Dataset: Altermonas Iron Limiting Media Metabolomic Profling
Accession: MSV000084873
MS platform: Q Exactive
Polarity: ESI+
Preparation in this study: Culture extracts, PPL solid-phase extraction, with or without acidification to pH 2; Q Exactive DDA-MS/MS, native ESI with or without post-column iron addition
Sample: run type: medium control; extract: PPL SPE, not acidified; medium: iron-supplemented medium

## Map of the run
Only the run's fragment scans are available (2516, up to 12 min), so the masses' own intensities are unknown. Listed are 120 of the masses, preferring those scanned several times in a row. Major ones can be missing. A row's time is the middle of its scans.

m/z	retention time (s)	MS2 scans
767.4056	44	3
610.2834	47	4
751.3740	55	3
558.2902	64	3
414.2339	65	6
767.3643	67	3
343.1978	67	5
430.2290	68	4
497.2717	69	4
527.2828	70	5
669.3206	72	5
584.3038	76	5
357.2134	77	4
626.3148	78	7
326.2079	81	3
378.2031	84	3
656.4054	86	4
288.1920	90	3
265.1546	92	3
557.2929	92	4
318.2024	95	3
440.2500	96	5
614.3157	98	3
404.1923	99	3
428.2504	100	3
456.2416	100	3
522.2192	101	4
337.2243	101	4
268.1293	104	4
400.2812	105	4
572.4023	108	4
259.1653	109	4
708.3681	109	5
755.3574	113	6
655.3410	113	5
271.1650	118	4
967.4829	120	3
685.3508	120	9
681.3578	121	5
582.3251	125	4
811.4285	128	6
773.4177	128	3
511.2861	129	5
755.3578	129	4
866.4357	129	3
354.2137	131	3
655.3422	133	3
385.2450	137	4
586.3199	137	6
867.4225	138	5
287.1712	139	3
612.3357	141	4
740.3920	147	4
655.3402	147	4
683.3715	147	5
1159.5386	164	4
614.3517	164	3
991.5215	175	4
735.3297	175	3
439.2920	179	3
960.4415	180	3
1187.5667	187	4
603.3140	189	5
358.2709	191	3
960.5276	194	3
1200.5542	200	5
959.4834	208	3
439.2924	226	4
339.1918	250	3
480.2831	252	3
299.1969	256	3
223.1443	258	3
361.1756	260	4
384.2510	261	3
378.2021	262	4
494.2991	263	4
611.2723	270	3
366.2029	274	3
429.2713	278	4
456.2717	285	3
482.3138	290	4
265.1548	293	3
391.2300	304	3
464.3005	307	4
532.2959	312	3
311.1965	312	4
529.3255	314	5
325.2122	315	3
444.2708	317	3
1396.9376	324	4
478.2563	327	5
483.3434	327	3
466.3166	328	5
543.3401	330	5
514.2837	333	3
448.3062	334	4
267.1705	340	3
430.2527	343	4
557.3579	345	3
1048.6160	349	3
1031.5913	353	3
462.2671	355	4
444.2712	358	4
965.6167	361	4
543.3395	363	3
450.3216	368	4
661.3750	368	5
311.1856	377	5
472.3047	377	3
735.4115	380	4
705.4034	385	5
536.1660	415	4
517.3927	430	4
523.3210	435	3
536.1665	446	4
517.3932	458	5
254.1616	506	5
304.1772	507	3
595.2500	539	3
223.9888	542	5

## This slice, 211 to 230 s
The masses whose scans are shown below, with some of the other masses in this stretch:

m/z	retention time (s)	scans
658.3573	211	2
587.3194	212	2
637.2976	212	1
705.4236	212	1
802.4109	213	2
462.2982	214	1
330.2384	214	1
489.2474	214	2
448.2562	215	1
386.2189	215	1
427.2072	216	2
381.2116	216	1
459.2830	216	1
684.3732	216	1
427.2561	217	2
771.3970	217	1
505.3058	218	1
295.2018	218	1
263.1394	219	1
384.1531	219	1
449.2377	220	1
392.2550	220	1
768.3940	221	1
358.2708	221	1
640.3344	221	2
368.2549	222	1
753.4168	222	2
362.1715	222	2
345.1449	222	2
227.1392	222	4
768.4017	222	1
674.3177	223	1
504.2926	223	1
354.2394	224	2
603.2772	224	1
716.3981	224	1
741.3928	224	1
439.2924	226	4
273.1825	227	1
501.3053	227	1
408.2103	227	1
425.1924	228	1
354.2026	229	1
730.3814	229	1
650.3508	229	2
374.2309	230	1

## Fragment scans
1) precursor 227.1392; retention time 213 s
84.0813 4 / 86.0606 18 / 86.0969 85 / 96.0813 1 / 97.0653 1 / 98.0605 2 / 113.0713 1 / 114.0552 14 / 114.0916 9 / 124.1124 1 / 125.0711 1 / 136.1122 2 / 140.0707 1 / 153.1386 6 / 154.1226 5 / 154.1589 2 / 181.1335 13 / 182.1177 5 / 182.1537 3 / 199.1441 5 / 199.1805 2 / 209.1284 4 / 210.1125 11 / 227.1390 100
Ion C11H19N2O3+, likely [M+H]+ of C11H18N2O3; structure open. Likely class: Carboxylic acids and derivatives.
Structure candidates for C11H18N2O3 [M+H]+, most likely first:
- CC(C)CC1NC(=O)C2C(O)CCN2C1=O: 0.27
- cyclo(L-Leu-L-4-Hyp), CC(C)CC1NC(=O)C2CC(O)CN2C1=O: 0.12
- cyclo(2-Hydroxy-Pro-Leu), CC(C)CC1NC(=O)C2(O)CCCN2C1=O: 0.09
- CCC(C)C1NC(=O)C2C(O)CCN2C1=O: 0.06
- CC(C)CC1N=C(O)C2CCC(O)N2C1=O: 0.06
- other: 0.40
Annotated peaks:
- m/z 84.0813 C5H10N+
- m/z 86.0606 C4H8NO+
- m/z 86.0969 C5H12N+
- m/z 114.0552 C5H8NO2+
- m/z 114.0916 C6H12NO+
- m/z 153.1386 C9H17N2+
- m/z 154.1226 C9H16NO+
- m/z 181.1335 C10H17N2O+
- m/z 182.1177 C10H16NO2+
- m/z 199.1441 C10H19N2O2+
- m/z 209.1284 C11H17N2O2+
- m/z 210.1125 C11H16NO3+
- m/z 227.1390 precursor

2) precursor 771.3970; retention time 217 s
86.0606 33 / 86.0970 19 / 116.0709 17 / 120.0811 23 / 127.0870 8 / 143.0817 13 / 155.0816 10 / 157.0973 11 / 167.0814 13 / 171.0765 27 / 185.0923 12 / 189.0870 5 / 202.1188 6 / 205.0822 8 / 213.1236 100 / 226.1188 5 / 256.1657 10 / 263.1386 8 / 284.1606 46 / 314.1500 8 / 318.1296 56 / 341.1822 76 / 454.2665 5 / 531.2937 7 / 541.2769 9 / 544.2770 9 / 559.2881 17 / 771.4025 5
By mass alone: 171.0765 C7H11N2O3+, 157.0973 C7H13N2O2+, 155.0816 C7H11N2O2+, 143.0817 C6H11N2O2+, 127.0870 C6H11N2O+, 120.0811 C8H10N+, 116.0709 C5H10NO2+, 86.0970 C5H12N+, 86.0606 C4H8NO+. Often a marker: 120.0811 (phenylalanine immonium), 86.0970 (leucine or isoleucine immonium); isomers are possible. Formula: undetermined. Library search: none.

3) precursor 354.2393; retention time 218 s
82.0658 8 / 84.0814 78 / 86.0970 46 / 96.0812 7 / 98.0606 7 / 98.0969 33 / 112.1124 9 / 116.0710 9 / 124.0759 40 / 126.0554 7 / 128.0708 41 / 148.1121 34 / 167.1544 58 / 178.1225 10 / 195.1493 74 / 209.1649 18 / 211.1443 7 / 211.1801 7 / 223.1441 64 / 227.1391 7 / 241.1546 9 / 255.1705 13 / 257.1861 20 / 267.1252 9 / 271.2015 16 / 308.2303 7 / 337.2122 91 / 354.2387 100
Tentative composition C18H32N3O4+.
Annotated peaks:
- m/z 82.0658 C5H8N+
- m/z 84.0814 C5H10N+
- m/z 86.0970 C5H12N+
- m/z 96.0812 C6H10N+
- m/z 98.0606 C5H8NO+
- m/z 98.0969 C6H12N+
- m/z 112.1124 C7H14N+
- m/z 116.0710 C5H10NO2+
- m/z 124.0759 C7H10NO+
- m/z 126.0554 C6H8NO2+
- m/z 128.0708 C6H10NO2+
- m/z 148.1121 C10H14N+
- m/z 167.1544 C10H19N2+
- m/z 178.1225 C11H16NO+
- m/z 195.1493 C11H19N2O+
- m/z 209.1649 C12H21N2O+
- m/z 211.1443 C11H19N2O2+
- m/z 211.1801 C12H23N2O+
- m/z 223.1441 C12H19N2O2+
- m/z 227.1391 C11H19N2O3+
- m/z 241.1546 C12H21N2O3+
- m/z 255.1705 C13H23N2O3+
- m/z 257.1861 C13H25N2O3+
- m/z 271.2015 C14H27N2O3+
- m/z 337.2122 C18H29N2O4+
- m/z 354.2387 precursor

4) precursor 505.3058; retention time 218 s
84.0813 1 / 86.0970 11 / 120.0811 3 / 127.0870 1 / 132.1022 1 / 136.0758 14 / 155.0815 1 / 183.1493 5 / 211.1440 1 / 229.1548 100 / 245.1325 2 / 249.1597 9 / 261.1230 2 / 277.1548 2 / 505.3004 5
Candidate ion formulas, none certain: C31H41N2O4+ 0.64. The first would be C31H40N2O4 as [M+H]+. Assuming C31H41N2O4+: fragment formulas: 249.1597 C14H21N2O2+, 229.1548 C11H21N2O3+, 183.1493 C10H19N2O+, 136.0758 C8H10NO+, 86.0970 C5H12N+. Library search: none.

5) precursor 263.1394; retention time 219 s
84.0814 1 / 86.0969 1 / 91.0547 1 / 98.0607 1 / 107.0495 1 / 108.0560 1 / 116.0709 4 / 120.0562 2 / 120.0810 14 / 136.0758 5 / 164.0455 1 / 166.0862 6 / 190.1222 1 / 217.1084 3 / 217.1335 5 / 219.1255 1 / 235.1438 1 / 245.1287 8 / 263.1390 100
Ion formula C14H19N2O3+; adduct and structure open. Likely class: Carboxylic acids and derivatives.
Annotated peaks:
- m/z 84.0814 C5H10N+
- m/z 86.0969 C5H12N+
- m/z 98.0607 C5H8NO+
- m/z 107.0495 C7H7O+
- m/z 116.0709 C5H10NO2+
- m/z 120.0562 C8H8O+•
- m/z 120.0810 C8H10N+
- m/z 136.0758 C8H10NO+
- m/z 166.0862 C9H12NO2+
- m/z 190.1222 C12H16NO+
- m/z 217.1335 C13H17N2O+
- m/z 235.1438 C13H19N2O2+
- m/z 245.1287 C14H17N2O2+
- m/z 263.1390 precursor

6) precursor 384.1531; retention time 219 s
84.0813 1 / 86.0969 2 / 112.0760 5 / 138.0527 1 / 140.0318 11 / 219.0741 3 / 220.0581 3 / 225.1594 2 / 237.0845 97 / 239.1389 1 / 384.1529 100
Ion C18H23N3NaO5+, likely [M+Na]+ of C18H23N3O5; structure open.
Annotated peaks:
- m/z 112.0760 C6H10NO+
- m/z 140.0318 C4H7NNaO3+
- m/z 237.0845 C9H14N2NaO4+
- m/z 384.1529 precursor

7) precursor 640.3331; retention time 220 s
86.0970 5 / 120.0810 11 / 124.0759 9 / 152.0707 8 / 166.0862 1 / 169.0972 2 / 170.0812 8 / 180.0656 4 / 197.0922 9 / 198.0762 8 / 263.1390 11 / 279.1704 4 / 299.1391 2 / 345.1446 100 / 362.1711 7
By mass alone: 170.0812 C8H12NO3+, 152.0707 C8H10NO2+, 124.0759 C7H10NO+, 120.0810 C8H10N+, 86.0970 C5H12N+. Formula: undetermined. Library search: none.

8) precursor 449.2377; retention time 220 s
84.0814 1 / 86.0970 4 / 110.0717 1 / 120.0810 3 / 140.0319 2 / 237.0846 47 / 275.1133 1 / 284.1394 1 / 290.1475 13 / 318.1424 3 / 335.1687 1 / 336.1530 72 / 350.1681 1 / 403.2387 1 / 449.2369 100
Ion C20H34N4NaO6+, likely [M+Na]+ of C20H34N4O6; structure open.
Annotated peaks:
- m/z 86.0970 C5H12N+
- m/z 237.0846 C9H14N2NaO4+
- m/z 290.1475 C13H21N3NaO3+
- m/z 336.1530 C14H23N3NaO5+
- m/z 449.2369 precursor

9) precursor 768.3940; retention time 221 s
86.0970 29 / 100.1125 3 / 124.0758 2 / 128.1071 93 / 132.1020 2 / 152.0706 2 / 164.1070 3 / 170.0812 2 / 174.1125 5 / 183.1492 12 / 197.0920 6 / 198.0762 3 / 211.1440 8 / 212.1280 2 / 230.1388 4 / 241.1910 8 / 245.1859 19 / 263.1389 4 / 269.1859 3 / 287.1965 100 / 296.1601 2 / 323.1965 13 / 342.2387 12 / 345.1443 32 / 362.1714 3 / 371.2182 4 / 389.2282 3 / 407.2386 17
By mass alone: 128.1071 C7H14NO+, 86.0970 C5H12N+. Often a marker: 86.0970 (leucine or isoleucine immonium); isomers are possible. Formula: undetermined. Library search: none.

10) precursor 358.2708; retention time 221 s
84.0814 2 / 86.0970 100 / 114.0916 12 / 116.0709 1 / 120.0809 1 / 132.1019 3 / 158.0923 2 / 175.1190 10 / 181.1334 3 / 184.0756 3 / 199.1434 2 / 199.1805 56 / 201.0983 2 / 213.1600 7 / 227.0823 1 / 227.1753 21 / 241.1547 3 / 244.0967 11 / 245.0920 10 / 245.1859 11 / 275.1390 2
Ion C18H36N3O4+, likely [M+H]+ of C18H35N3O4; structure open.
Annotated peaks:
- m/z 86.0970 C5H12N+
- m/z 114.0916 C6H12NO+
- m/z 199.1805 C11H23N2O+
- m/z 213.1600 C11H21N2O2+
- m/z 227.1753 C12H23N2O2+
- m/z 245.1859 C12H25N2O3+

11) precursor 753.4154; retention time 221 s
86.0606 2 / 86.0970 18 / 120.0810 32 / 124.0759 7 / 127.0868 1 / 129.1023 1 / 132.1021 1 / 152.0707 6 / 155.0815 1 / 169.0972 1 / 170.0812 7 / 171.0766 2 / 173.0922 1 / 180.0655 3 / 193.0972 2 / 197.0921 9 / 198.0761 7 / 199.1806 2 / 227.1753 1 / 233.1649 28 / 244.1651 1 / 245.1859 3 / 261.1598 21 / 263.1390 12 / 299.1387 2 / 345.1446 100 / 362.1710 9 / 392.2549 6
By mass alone: 170.0812 C8H12NO3+, 152.0707 C8H10NO2+, 124.0759 C7H10NO+, 120.0810 C8H10N+, 86.0970 C5H12N+. Often a marker: 120.0810 (phenylalanine immonium), 86.0970 (leucine or isoleucine immonium); isomers are possible. Formula: undetermined. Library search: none.

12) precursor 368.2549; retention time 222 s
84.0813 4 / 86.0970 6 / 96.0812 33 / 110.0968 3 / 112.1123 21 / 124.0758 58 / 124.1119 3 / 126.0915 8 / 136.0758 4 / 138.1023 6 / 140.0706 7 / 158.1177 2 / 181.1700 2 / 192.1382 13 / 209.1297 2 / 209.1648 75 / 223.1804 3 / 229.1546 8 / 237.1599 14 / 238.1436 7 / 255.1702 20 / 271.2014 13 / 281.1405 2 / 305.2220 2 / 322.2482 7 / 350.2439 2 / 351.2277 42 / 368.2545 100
Tentative composition C19H34N3O4+.
Annotated peaks:
- m/z 84.0813 C5H10N+
- m/z 86.0970 C5H12N+
- m/z 96.0812 C6H10N+
- m/z 112.1123 C7H14N+
- m/z 124.0758 C7H10NO+
- m/z 126.0915 C7H12NO+
- m/z 136.0758 C8H10NO+
- m/z 138.1023 C7H12N3+
- m/z 140.0706 C7H10NO2+
- m/z 192.1382 C12H18NO+
- m/z 209.1648 C12H21N2O+
- m/z 229.1546 C11H21N2O3+
- m/z 237.1599 C13H21N2O2+
- m/z 238.1436 C13H20NO3+
- m/z 255.1702 C13H23N2O3+
- m/z 271.2014 C14H27N2O3+
- m/z 322.2482 C18H32N3O2+
- m/z 351.2277 C19H31N2O4+
- m/z 368.2545 precursor

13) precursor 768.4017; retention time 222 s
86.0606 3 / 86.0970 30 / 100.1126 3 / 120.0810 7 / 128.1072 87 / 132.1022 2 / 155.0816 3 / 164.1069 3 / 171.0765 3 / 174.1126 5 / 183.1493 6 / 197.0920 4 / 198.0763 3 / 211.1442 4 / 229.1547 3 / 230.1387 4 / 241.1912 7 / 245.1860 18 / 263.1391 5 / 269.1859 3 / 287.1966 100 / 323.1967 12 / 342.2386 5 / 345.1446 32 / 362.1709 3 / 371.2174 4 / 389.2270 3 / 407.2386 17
By mass alone: 174.1126 C8H16NO3+, 128.1072 C7H14NO+, 120.0810 C8H10N+, 86.0970 C5H12N+. Often a marker: 86.0970 (leucine or isoleucine immonium); isomers are possible. Formula: undetermined. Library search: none.

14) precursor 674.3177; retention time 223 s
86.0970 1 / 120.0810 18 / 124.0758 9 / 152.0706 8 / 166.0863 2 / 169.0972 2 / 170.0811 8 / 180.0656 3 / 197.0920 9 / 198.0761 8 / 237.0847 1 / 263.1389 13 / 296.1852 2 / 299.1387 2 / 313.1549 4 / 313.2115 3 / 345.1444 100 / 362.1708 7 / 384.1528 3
By mass alone: 152.0706 C8H10NO2+, 124.0758 C7H10NO+, 120.0810 C8H10N+. Often a marker: 120.0810 (phenylalanine immonium); isomers are possible. Formula: undetermined. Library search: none.

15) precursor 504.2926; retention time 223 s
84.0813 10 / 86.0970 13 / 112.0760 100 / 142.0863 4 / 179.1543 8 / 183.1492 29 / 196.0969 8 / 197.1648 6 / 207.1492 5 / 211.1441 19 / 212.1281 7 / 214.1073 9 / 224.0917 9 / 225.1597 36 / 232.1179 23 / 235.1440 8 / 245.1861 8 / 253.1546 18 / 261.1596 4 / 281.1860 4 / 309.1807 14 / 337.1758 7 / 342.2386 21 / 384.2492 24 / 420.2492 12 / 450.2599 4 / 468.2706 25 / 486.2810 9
Ion C23H42N3O9+, likely [M+H]+ of C23H41N3O9; structure open.
Annotated peaks:
- m/z 84.0813 C5H10N+
- m/z 86.0970 C5H12N+
- m/z 112.0760 C6H10NO+
- m/z 142.0863 C7H12NO2+
- m/z 179.1543 C11H19N2+
- m/z 183.1492 C10H19N2O+
- m/z 196.0969 C10H14NO3+
- m/z 197.1648 C11H21N2O+
- m/z 207.1492 C12H19N2O+
- m/z 211.1441 C11H19N2O2+
- m/z 212.1281 C11H18NO3+
- m/z 214.1073 C10H16NO4+
- m/z 224.0917 C11H14NO4+
- m/z 225.1597 C12H21N2O2+
- m/z 232.1179 C10H18NO5+
- m/z 235.1440 C13H19N2O2+
- m/z 245.1861 C12H25N2O3+
- m/z 253.1546 C13H21N2O3+
- m/z 261.1596 C15H21N2O2+
- m/z 281.1860 C15H25N2O3+
- m/z 309.1807 C16H25N2O4+
- m/z 342.2386 C17H32N3O4+
- m/z 384.2492 C19H34N3O5+
- m/z 420.2492 C22H34N3O5+
- m/z 450.2599 C23H36N3O6+
- m/z 468.2706 C23H38N3O7+
- m/z 486.2810 C23H40N3O8+

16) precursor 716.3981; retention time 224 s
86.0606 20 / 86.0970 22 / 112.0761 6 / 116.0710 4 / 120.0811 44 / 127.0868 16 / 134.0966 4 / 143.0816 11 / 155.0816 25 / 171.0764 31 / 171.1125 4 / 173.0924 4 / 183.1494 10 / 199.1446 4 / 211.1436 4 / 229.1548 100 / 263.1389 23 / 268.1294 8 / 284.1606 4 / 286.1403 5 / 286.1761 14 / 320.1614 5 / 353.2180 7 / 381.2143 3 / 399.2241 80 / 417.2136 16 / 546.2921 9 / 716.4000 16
By mass alone: 171.0764 C7H11N2O3+, 155.0816 C7H11N2O2+, 143.0816 C6H11N2O2+, 127.0868 C6H11N2O+, 120.0811 C8H10N+, 112.0761 C6H10NO+, 86.0970 C5H12N+, 86.0606 C4H8NO+. Often a marker: 120.0811 (phenylalanine immonium), 86.0970 (leucine or isoleucine immonium); isomers are possible. Formula: undetermined. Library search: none.

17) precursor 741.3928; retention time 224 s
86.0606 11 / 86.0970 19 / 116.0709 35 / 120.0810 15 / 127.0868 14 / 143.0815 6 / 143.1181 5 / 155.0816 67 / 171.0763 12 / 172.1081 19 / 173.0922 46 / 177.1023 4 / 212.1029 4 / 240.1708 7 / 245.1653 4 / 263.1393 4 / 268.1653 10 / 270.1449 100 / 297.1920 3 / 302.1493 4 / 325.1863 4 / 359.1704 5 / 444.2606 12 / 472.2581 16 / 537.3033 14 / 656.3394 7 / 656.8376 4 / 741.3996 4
By mass alone: 173.0922 C7H13N2O3+, 172.1081 C7H14N3O2+, 171.0763 C7H11N2O3+, 155.0816 C7H11N2O2+, 143.0815 C6H11N2O2+, 127.0868 C6H11N2O+, 120.0810 C8H10N+, 116.0709 C5H10NO2+, 86.0970 C5H12N+, 86.0606 C4H8NO+. Often a marker: 120.0810 (phenylalanine immonium), 86.0970 (leucine or isoleucine immonium); isomers are possible. Formula: undetermined. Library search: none.

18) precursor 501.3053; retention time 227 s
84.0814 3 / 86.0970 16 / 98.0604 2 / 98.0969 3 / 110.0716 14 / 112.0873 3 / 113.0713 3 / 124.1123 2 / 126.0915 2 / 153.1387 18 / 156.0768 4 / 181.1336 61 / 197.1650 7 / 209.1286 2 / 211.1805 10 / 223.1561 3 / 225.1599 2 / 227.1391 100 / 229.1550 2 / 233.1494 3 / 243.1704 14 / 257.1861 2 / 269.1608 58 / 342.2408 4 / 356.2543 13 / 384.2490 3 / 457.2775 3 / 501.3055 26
By mass alone: 153.1387 C9H17N2+, 86.0970 C5H12N+. Often a marker: 86.0970 (leucine or isoleucine immonium); isomers are possible. Formula: undetermined. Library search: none.

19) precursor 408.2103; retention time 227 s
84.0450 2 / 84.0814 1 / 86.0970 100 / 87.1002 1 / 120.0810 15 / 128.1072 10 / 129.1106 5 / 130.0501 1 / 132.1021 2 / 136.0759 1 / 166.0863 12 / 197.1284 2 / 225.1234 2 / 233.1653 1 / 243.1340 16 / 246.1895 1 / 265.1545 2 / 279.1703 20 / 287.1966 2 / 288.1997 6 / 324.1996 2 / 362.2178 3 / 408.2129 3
Ion C20H30N3O6+, likely [M+H]+ of C20H29N3O6; structure open. Likely class: Carboxylic acids and derivatives.
Structure candidates for C20H29N3O6 [M+H]+, most likely first:
- CC(C)CC(NC(=O)CCC(N)C(=O)O)C(=O)NC(Cc1ccccc1)C(=O)O (in silico): 0.20
- CCC(C)C(NC(=O)CCC(N)C(=O)O)C(=O)NC(Cc1ccccc1)C(=O)O: 0.12
- other: 0.68
Annotated peaks:
- m/z 86.0970 C5H12N+
- m/z 120.0810 C8H10N+
- m/z 128.1072 C7H14NO+
- m/z 166.0863 C9H12NO2+
- m/z 243.1340 C11H19N2O4+
- m/z 279.1703 C15H23N2O3+
- m/z 408.2129 precursor

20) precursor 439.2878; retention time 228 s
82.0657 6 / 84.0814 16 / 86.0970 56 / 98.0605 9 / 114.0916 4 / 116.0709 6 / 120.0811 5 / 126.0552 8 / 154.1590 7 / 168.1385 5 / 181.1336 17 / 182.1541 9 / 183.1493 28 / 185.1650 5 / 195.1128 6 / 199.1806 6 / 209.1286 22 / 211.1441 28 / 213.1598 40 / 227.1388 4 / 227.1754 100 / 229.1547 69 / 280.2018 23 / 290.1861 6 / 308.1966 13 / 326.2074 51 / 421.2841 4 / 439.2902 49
By mass alone: 154.1590 C10H20N+, 126.0552 C6H8NO2+, 116.0709 C5H10NO2+, 98.0605 C5H8NO+, 86.0970 C5H12N+, 84.0814 C5H10N+, 82.0657 C5H8N+. Often a marker: 86.0970 (leucine or isoleucine immonium), 84.0814 (lysine or pipecolate immonium); isomers are possible. Formula: undetermined. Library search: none.

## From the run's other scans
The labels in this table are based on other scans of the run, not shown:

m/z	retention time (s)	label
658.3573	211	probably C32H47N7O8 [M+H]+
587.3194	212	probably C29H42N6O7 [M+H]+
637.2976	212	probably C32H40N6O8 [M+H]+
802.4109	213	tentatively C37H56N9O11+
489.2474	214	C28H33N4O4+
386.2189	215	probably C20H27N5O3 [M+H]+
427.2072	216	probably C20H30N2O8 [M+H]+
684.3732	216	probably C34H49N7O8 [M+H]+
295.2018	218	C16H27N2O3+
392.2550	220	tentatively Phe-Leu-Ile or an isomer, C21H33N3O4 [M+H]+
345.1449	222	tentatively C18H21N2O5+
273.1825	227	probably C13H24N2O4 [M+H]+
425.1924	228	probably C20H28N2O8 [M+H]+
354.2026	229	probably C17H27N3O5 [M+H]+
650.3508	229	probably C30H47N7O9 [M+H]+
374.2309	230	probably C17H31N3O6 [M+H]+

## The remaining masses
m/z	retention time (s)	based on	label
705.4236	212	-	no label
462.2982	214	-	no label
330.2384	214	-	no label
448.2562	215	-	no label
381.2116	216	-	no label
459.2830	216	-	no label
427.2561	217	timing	probably [M+H]+ of the molecule that gives 449.2377 (C20H34N4O6)
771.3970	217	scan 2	no label
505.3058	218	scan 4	no label
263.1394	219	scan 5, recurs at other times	C14H19N2O3+ (perhaps background, or a peak's tail)
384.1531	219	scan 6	probably C18H23N3O5 [M+Na]+
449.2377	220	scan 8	probably C20H34N4O6 [M+Na]+
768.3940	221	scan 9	no label
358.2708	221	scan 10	probably C18H35N3O4 [M+H]+
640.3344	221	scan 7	no label
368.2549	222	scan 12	tentatively C19H34N3O4+
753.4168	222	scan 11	no label
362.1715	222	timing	probably [M+H]+ of the molecule that gives 384.1531 (C18H23N3O5)
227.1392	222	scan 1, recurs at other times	probably C11H18N2O3 [M+H]+ (perhaps background, or a peak's tail)
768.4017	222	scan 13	no label
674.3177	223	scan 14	no label
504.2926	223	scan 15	probably C23H41N3O9 [M+H]+
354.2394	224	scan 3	tentatively C18H32N3O4+
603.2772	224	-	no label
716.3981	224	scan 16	no label
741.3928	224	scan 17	no label
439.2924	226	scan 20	no label
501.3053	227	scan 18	no label
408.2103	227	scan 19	probably C20H29N3O6 [M+H]+
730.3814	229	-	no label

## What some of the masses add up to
- At 219 s, 2 masses probably come from one molecule, C18H23N3O5: 384.1531 [M+Na]+ and 362.1715 [M+H]+.
- At 220 s, 2 masses probably come from one molecule, C20H34N4O6: 449.2377 [M+Na]+ and 427.2561 [M+H]+.